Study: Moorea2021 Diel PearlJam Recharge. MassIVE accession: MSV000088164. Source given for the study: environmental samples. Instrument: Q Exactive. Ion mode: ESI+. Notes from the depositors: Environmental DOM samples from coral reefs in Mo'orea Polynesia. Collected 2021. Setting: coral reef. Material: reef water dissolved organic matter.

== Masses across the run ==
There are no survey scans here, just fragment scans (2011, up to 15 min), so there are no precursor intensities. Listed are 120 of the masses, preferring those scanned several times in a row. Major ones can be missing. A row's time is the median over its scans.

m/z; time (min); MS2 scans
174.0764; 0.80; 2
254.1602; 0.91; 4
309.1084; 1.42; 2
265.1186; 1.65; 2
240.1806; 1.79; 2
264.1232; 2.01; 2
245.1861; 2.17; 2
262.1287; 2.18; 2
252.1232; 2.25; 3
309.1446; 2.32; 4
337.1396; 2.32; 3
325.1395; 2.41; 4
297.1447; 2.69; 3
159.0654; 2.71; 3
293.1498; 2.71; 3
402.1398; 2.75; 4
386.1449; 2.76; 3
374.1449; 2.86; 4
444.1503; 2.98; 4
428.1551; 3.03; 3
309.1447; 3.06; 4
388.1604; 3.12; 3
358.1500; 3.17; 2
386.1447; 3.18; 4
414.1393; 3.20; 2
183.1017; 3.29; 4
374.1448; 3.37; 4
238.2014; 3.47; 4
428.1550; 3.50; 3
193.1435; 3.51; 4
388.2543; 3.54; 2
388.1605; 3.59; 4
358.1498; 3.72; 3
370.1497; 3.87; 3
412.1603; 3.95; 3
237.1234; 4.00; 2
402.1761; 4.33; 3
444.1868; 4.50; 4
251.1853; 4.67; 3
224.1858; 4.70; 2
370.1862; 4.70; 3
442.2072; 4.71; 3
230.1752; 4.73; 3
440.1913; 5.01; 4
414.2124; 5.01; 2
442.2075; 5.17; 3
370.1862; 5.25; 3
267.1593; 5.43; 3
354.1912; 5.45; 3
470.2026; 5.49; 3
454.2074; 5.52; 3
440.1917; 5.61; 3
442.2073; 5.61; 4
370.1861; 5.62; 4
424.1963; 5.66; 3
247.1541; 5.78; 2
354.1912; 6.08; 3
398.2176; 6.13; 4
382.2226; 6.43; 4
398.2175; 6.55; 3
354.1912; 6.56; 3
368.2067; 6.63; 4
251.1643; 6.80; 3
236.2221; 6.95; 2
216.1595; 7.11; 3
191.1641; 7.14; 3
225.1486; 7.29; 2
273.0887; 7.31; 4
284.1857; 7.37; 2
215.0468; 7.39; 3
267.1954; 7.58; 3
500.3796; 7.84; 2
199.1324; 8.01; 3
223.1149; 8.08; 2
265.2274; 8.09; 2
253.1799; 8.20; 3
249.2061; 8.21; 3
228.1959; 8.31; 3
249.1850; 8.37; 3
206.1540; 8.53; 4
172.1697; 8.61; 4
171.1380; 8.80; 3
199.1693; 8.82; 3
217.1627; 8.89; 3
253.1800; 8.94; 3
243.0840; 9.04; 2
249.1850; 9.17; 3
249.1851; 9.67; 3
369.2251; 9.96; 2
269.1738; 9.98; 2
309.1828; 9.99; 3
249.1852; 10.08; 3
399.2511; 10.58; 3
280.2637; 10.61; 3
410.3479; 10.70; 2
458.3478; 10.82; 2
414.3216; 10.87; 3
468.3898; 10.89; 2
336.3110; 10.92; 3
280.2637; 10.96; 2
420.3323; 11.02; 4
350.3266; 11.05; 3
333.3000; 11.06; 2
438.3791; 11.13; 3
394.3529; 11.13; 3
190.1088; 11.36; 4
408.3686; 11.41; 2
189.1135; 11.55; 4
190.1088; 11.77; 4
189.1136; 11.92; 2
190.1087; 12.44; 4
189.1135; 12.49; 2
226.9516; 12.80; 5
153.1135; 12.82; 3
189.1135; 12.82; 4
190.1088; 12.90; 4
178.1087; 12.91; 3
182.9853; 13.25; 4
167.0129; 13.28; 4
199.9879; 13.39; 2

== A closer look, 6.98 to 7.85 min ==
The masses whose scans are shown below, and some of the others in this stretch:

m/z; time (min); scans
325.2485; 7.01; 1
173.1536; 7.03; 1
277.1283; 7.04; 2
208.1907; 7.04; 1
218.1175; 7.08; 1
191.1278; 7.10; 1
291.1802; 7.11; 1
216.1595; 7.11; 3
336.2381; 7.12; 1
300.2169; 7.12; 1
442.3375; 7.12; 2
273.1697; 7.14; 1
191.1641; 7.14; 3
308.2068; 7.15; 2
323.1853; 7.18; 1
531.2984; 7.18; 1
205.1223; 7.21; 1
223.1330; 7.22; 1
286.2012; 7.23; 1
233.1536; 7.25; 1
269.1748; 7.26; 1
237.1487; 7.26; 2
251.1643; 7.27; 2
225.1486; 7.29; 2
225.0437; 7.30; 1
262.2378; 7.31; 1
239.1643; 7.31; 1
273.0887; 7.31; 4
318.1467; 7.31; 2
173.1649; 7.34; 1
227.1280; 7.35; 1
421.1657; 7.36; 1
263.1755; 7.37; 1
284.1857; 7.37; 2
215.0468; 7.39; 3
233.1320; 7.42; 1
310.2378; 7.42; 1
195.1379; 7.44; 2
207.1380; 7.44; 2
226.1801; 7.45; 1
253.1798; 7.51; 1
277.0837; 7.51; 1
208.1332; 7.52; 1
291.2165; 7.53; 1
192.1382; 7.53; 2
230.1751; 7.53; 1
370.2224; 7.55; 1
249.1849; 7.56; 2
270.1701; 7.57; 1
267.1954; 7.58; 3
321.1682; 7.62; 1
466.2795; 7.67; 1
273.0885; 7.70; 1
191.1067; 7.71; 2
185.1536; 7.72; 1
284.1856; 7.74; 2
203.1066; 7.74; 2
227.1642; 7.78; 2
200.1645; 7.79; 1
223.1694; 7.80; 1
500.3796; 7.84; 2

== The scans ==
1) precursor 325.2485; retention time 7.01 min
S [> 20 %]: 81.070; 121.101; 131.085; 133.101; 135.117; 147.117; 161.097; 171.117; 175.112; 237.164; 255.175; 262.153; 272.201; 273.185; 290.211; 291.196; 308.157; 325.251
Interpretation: Tentative composition C18H33N2O3+. This ion alone may not settle the call. (p = 0.63).
Peak assignments:
  81.070 = C6H9+
  121.101 = C9H13+
  131.085 = C10H11+
  133.101 = C10H13+
  135.117 = C10H15+
  147.117 = C11H15+
  161.097 = C11H13O+
  171.117 = C13H15+
  175.112 = C12H15O+
  272.201 = C18H26NO+ loss of 2 H2O + NH3
  290.211 = C18H28NO2+ loss of H2O + NH3
  325.251 = precursor

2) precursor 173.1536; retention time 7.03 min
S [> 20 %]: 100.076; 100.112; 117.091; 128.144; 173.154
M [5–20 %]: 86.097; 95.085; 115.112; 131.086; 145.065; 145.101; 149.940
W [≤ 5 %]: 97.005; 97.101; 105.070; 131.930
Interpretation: Likely formula C10H20O2 ([M+H]+, ion C10H21O2+). (p = 0.88).
Peak assignments:
  95.085 = C7H11+
  97.101 = C7H13+ loss of C3H8O2
  115.112 = C7H15O+ loss of C3H6O
  117.091 = C6H13O2+ loss of C4H8
  173.154 = precursor

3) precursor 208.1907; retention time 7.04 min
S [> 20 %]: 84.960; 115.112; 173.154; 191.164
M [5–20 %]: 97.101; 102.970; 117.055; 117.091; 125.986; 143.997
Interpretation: Likely formula C10H22O3 ([M+NH4]+, ion C10H26NO3+). (p = 0.76).
Candidates for C10H22O3 [M+NH4]+, with the chance of each:
  1-(1-butoxypropan-2-yloxy)propan-2-ol, CCCCOCC(C)OCC(C)O, p=16%
  not listed, p=84%
Peak assignments:
  97.101 = C7H13+
  115.112 = C7H15O+
  173.154 = C10H21O2+ loss of H2O + NH3
  191.164 = C10H23O3+ loss of NH3

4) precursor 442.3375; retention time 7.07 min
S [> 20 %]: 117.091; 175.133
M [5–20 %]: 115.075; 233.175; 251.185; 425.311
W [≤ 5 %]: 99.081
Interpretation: Likely PPG (7), CC(O)COC(C)COC(C)COC(C)COC(C)COC(C)COC(C)CO (C21H44O8, [M+NH4]+). (p = 0.74). Likely class: Organooxygen compounds.
Candidates for C21H44O8 [M+NH4]+, with the chance of each:
  PPG (7), CC(O)COC(C)COC(C)COC(C)COC(C)COC(C)COC(C)CO, p=74%
  CC(O)COCC(C)OCC(C)OCC(C)OCC(C)OCC(C)OCC(C)O, p=4%
  not listed, p=22%
Peak assignments:
  99.081 = C6H11O+
  115.075 = C6H11O2+
  117.091 = C6H13O2+
  175.133 = C9H19O3+
  233.175 = C12H25O4+
  251.185 = C12H27O5+
  425.311 = C21H45O8+ loss of NH3

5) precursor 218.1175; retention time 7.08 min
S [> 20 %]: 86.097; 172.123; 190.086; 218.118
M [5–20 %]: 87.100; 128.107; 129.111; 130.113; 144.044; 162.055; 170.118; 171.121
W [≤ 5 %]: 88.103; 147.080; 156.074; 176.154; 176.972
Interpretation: Tentative composition C13H16NO2+.

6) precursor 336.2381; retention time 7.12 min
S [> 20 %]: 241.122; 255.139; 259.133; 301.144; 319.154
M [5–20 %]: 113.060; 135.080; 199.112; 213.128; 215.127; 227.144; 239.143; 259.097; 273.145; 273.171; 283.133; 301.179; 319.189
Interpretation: Tentative composition C16H34NO6+. This scan alone may not settle the call. Much of the strong signal is not assigned to this ion.

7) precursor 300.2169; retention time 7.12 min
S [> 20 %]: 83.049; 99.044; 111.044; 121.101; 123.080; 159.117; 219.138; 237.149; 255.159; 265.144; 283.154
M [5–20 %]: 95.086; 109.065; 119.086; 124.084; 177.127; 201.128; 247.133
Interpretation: Likely formula C16H26O4 ([M+NH4]+, ion C16H30NO4+). (p = 0.85).
Peak assignments:
  83.049 = C5H7O+
  95.086 = C7H11+
  99.044 = C5H7O2+
  109.065 = C7H9O+
  111.044 = C6H7O2+
  119.086 = C9H11+
  121.101 = C9H13+
  123.080 = C8H11O+
  159.117 = C12H15+
  201.128 = C14H17O+
  219.138 = C14H19O2+
  237.149 = C14H21O3+
  255.159 = C14H23O4+ loss of C2H7N

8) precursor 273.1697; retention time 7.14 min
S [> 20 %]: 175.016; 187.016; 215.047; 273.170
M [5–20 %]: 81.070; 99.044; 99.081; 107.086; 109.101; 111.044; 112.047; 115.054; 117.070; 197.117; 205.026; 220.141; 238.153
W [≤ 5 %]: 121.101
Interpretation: Tentative composition C14H25O5+. This ion alone may not settle the call. Much of the strong signal is not assigned to this ion.

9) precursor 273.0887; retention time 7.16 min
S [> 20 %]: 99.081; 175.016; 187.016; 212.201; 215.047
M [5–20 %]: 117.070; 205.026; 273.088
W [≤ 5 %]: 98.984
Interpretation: Tentative composition C12H18O5P+. This scan alone may not settle the call. (p = 0.76).
Peak assignments:
  98.984 = H4O4P+
  99.081 = C6H11O+
  117.070 = C9H9+
  175.016 = C6H8O4P+ loss of C6H10O
  187.016 = C7H8O4P+ loss of C5H10O
  205.026 = C7H10O5P+ loss of C5H8
  215.047 = C9H12O4P+ loss of C3H6O
  273.088 = precursor

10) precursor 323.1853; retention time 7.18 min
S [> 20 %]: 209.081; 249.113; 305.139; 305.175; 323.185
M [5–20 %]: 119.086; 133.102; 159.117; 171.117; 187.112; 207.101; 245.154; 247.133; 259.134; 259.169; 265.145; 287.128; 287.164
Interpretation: Likely formula C18H26O5 ([M+H]+, ion C18H27O5+). (p = 0.86).
Peak assignments:
  119.086 = C9H11+
  133.102 = C10H13+
  159.117 = C12H15+
  171.117 = C13H15+
  187.112 = C13H15O+
  207.101 = C12H15O3+
  209.081 = C11H13O4+
  245.154 = C16H21O2+ loss of C2H6O3
  247.133 = C15H19O3+ loss of C3H8O2
  259.134 = C16H19O3+
  259.169 = C17H23O2+ loss of CH2O2 + H2O
  287.164 = C18H23O3+ loss of 2 H2O
  305.175 = C18H25O4+ loss of H2O
  323.185 = precursor

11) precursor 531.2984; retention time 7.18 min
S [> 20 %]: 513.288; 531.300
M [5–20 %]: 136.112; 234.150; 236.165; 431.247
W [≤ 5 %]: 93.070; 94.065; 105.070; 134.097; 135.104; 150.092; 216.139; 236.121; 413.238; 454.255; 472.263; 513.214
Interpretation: Precursor loses H2O to 513.288. Low-mass fragments fit 150.092 C9H12NO+, 136.112 C9H14N+, 134.097 C9H12N+, 105.070 C8H9+, 94.065 C6H8N+, 93.070 C7H9+.

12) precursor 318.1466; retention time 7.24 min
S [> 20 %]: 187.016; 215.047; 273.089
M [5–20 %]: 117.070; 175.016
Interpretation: Precursor loses C2H7N to 273.089. Candidate ion formulas, none certain: C14H25NO5P+ 0.77; C19H21NNaO2+ 0.11. The first would be C14H24NO5P as [M+H]+. If C14H25NO5P+: assigned product ions: 273.089 C12H18O5P+, 215.047 C9H12O4P+, 187.016 C7H8O4P+, 175.016 C6H8O4P+, 117.070 C9H9+.

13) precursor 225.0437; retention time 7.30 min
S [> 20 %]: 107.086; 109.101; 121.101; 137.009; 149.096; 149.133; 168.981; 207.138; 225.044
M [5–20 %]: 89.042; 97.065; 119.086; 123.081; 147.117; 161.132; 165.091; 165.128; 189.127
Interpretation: Precursor loses C4H8 to 168.981. Low-mass fragments fit 97.065 C6H9O+.

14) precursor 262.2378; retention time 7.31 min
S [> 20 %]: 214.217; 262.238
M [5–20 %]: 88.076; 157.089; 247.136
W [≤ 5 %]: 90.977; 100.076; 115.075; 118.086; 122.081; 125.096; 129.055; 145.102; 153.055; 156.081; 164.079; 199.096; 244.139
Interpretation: Likely formula C14H31NO3 ([M+H]+, ion C14H32NO3+). (p = 0.83).
Peak assignments:
  88.076 = C4H10NO+
  100.076 = C5H10NO+
  115.075 = C6H11O2+
  118.086 = C5H12NO2+
  122.081 = C4H12NO3+
  125.096 = C8H13O+
  214.217 = C13H28NO+ loss of CH4O2
  262.238 = precursor

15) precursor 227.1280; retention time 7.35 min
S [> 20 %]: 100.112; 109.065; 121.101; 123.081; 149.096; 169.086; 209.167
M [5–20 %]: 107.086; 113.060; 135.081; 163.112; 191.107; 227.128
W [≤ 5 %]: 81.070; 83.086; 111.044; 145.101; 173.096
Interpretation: Likely formula C12H18O4 ([M+H]+, ion C12H19O4+). (p = 0.84).
Peak assignments:
  81.070 = C6H9+
  83.086 = C6H11+
  107.086 = C8H11+
  109.065 = C7H9O+
  111.044 = C6H7O2+
  113.060 = C6H9O2+
  121.101 = C9H13+
  123.081 = C8H11O+
  135.081 = C9H11O+ loss of C3H8O3
  145.101 = C11H13+
  149.096 = C10H13O+ loss of C2H6O3
  163.112 = C11H15O+ loss of CH2O2 + H2O
  169.086 = C9H13O3+ loss of C3H6O
  173.096 = C12H13O+ loss of 3 H2O
  191.107 = C12H15O2+ loss of 2 H2O
  227.128 = precursor

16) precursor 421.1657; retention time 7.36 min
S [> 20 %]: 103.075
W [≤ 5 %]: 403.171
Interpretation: Low-mass fragments fit 103.075 C5H11O2+. Candidate ion formulas, none certain: C26H21N4O2+ 0.27; C25H25O6+ 0.11.

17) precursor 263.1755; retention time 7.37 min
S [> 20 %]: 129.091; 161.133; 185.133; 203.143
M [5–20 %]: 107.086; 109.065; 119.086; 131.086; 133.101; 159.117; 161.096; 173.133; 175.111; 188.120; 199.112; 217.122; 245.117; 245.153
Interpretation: Tentative composition C15H23N2O2+. The call may need more than this one scan. (p = 0.69).
Peak assignments:
  107.086 = C8H11+
  109.065 = C7H9O+
  119.086 = C9H11+
  129.091 = C7H13O2+
  131.086 = C10H11+
  133.101 = C10H13+
  159.117 = C12H15+
  161.096 = C11H13O+
  161.133 = C12H17+
  173.133 = C13H17+ loss of C2H6N2O2
  175.111 = C12H15O+ loss of C3H8N2O
  185.133 = C14H17+ loss of CH6N2O2
  199.112 = C14H15O+
  203.143 = C14H19O+ loss of CH4N2O
  217.122 = C14H17O2+ loss of CH6N2

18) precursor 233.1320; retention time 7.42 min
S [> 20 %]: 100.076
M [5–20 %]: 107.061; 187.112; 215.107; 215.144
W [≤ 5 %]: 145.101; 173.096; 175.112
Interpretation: Tentative composition C18H17+. The call may need more than this one scan. Much of the strong signal is not assigned to this ion.

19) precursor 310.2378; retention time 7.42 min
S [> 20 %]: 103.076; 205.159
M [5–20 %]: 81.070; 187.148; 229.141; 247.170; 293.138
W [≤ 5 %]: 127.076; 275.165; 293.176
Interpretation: Likely formula C18H28O3 ([M+NH4]+, ion C18H32NO3+). (p = 0.86).
Peak assignments:
  81.070 = C6H9+
  103.076 = C5H11O2+
  127.076 = C7H11O2+
  205.159 = C14H21O+
  247.170 = C16H23O2+

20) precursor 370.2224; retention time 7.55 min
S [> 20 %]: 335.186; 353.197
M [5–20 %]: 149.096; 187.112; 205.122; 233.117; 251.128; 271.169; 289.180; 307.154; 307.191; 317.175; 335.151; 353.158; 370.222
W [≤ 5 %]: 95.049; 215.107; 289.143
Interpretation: Likely formula C19H28O6 ([M+NH4]+, ion C19H32NO6+). (p = 0.94).
Peak assignments:
  95.049 = C6H7O+
  149.096 = C10H13O+
  187.112 = C13H15O+
  205.122 = C13H17O2+
  251.128 = C14H19O4+
  271.169 = C18H23O2+
  289.143 = C17H21O4+
  289.180 = C18H25O3+
  307.154 = C17H23O5+
  307.191 = C18H27O4+ loss of CH5NO2
  317.175 = C19H25O4+ loss of 2 H2O + NH3
  335.186 = C19H27O5+ loss of H2O + NH3
  353.197 = C19H29O6+ loss of NH3
  370.222 = precursor

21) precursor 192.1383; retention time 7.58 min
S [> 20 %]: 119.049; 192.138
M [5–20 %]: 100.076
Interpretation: DEET, CCN(CC)C(=O)c1cccc(C)c1; C12H17NO, [M+H]+. No standard was run. (p = 0.94). Likely class: Benzene and substituted derivatives.
Candidates for C12H17NO [M+H]+, with the chance of each:
  DEET, CCN(CC)C(=O)c1cccc(C)c1, p=94%
  not listed, p=6%
Peak assignments:
  100.076 = C5H10NO+ (*C(=O)N(CC)CC)
  119.049 = C8H7O+ (*C(=O)c1cccc(C)c1)
  192.138 = precursor

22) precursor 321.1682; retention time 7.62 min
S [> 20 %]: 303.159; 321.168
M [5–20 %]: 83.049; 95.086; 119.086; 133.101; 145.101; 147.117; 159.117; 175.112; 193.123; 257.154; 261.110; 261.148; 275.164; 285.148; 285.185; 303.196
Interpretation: Tentative composition C16H26NaO5+. This ion alone may not settle the call. (p = 0.57).
Peak assignments:
  83.049 = C5H7O+
  95.086 = C7H11+
  119.086 = C9H11+
  133.101 = C10H13+
  145.101 = C11H13+
  147.117 = C11H15+
  159.117 = C12H15+
  175.112 = C12H15O+
  193.123 = C12H17O2+
  261.110 = C13H18NaO4+ loss of C3H8O
  261.148 = C16H21O3+
  321.168 = precursor

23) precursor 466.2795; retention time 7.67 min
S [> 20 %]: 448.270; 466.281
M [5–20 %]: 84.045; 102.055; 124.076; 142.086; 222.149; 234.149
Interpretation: Ion formula C25H40NO7+; adduct and structure open. (p = 1.00).
Peak assignments:
  84.045 = C4H6NO+
  102.055 = C4H8NO2+
  124.076 = C7H10NO+
  142.086 = C7H12NO2+
  222.149 = C13H20NO2+
  234.149 = C14H20NO2+
  448.270 = C25H38NO6+ loss of H2O
  466.281 = precursor

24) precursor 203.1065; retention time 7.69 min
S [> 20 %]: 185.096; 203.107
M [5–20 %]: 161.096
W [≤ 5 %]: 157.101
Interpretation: Ion formula C13H15O2+; adduct and structure open. (p = 1.00).
Peak assignments:
  157.101 = C12H13+ loss of CH2O2
  161.096 = C11H13O+ loss of C2H2O
  185.096 = C13H13O+ loss of H2O
  203.107 = precursor

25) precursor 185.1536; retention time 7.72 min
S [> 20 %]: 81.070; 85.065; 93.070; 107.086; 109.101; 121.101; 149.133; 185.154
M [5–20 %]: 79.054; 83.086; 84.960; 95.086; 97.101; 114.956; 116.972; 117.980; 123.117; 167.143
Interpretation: Likely formula C11H20O2 ([M+H]+, ion C11H21O2+). (p = 0.91).
Peak assignments:
  79.054 = C6H7+
  81.070 = C6H9+
  83.086 = C6H11+
  85.065 = C5H9O+
  93.070 = C7H9+
  95.086 = C7H11+ loss of C4H10O2
  97.101 = C7H13+ loss of C4H8O2
  107.086 = C8H11+
  109.101 = C8H13+ loss of C3H8O2
  121.101 = C9H13+
  123.117 = C9H15+ loss of C2H6O2
  149.133 = C11H17+ loss of 2 H2O
  167.143 = C11H19O+ loss of H2O
  185.154 = precursor

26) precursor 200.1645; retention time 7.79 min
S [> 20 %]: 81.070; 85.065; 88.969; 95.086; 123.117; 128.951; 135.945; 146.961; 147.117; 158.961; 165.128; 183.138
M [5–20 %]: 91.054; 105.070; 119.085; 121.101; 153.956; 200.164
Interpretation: Ion formula C11H22NO2+; adduct and structure open. (p = 0.96).
Peak assignments:
  81.070 = C6H9+
  85.065 = C5H9O+
  91.054 = C7H7+
  95.086 = C7H11+
  105.070 = C8H9+
  119.085 = C9H11+
  121.101 = C9H13+
  123.117 = C9H15+ loss of C2H7NO2
  147.117 = C11H15+ loss of 2 H2O + NH3
  165.128 = C11H17O+ loss of H2O + NH3
  183.138 = C11H19O2+ loss of NH3
  200.164 = precursor

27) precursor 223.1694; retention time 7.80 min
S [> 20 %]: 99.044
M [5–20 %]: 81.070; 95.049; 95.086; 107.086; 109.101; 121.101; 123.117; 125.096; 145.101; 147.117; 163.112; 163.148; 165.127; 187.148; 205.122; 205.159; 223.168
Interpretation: Likely formula C14H22O2 ([M+H]+, ion C14H23O2+). (p = 0.81).
Peak assignments:
  81.070 = C6H9+
  95.049 = C6H7O+
  95.086 = C7H11+
  99.044 = C5H7O2+
  107.086 = C8H11+
  109.101 = C8H13+
  121.101 = C9H13+
  123.117 = C9H15+
  125.096 = C8H13O+ loss of C6H10O
  145.101 = C11H13+
  147.117 = C11H15+ loss of C3H8O2
  163.112 = C11H15O+ loss of C3H8O
  163.148 = C12H19+ loss of C2H4O2
  165.127 = C11H17O+ loss of C3H6O
  187.148 = C14H19+ loss of 2 H2O
  205.159 = C14H21O+ loss of H2O
  223.168 = precursor

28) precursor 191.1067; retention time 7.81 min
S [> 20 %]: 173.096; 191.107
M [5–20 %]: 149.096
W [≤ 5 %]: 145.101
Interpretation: Ion formula C12H15O2+; adduct and structure open. (p = 1.00).
Peak assignments:
  145.101 = C11H13+ loss of CH2O2
  149.096 = C10H13O+ loss of C2H2O
  173.096 = C12H13O+ loss of H2O
  191.107 = precursor

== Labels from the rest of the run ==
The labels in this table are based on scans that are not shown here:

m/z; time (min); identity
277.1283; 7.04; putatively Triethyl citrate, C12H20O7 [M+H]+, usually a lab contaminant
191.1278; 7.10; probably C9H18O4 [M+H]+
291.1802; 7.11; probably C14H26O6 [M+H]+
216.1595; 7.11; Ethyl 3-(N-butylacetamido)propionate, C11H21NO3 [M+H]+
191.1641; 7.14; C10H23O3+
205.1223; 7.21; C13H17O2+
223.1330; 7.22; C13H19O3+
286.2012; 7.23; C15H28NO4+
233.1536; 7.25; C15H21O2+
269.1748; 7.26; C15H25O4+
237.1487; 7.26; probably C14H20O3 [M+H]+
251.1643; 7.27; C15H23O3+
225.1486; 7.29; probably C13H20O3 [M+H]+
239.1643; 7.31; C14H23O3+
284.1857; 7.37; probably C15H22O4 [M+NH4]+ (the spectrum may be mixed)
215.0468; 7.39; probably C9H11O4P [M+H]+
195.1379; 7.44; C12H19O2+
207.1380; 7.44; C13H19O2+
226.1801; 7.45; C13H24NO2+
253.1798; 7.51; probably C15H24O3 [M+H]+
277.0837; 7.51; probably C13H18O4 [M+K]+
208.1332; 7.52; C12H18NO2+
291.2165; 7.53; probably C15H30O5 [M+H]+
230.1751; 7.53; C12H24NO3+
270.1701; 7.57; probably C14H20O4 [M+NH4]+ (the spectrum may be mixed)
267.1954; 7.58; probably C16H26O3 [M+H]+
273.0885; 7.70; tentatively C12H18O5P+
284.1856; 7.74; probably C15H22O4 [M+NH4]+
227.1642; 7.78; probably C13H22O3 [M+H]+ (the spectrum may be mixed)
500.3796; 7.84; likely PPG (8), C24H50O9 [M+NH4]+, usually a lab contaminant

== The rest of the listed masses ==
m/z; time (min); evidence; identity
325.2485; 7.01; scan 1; tentatively C18H33N2O3+
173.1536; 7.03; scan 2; probably C10H20O2 [M+H]+
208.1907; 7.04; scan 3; probably C10H22O3 [M+NH4]+
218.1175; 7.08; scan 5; tentatively C13H16NO2+
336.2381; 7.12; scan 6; tentatively C16H34NO6+ (the spectrum may be mixed)
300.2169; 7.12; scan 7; probably C16H26O4 [M+NH4]+
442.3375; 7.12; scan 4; likely PPG (7), C21H44O8 [M+NH4]+, usually a lab contaminant
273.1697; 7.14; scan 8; tentatively C14H25O5+ (the spectrum may be mixed)
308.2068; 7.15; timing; probably [M+NH4]+ of the molecule that gives 291.1802 (C14H26O6)
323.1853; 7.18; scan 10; probably C18H26O5 [M+H]+
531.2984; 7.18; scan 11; unassigned
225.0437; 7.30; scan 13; unassigned
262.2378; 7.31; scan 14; probably C14H31NO3 [M+H]+
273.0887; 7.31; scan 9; tentatively C12H18O5P+
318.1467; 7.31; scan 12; unassigned
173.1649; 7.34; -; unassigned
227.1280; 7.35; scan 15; probably C12H18O4 [M+H]+
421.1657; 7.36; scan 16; unassigned
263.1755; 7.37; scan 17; tentatively C15H23N2O2+
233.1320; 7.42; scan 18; tentatively C18H17+ (the spectrum may be mixed)
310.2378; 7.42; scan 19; probably C18H28O3 [M+NH4]+
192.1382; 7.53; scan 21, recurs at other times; DEET, C12H17NO [M+H]+ (perhaps background, or a peak's tail)
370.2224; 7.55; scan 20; probably C19H28O6 [M+NH4]+
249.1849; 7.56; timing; probably [M+H-H2O]+ of the molecule that gives 267.1954 (C16H26O3)
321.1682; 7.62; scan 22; tentatively C16H26NaO5+
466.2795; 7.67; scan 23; C25H40NO7+
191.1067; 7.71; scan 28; C12H15O2+
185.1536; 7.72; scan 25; probably C11H20O2 [M+H]+
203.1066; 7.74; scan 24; C13H15O2+
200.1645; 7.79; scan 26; C11H22NO2+
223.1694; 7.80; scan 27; probably C14H22O2 [M+H]+

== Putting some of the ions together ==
- At 7.11 min, 2 masses probably come from one molecule, C14H26O6: 291.1802 [M+H]+ and 308.2068 [M+NH4]+.
- At 7.58 min, 2 masses probably come from one molecule, C16H26O3: 267.1954 [M+H]+ and 249.1849 [M+H-H2O]+.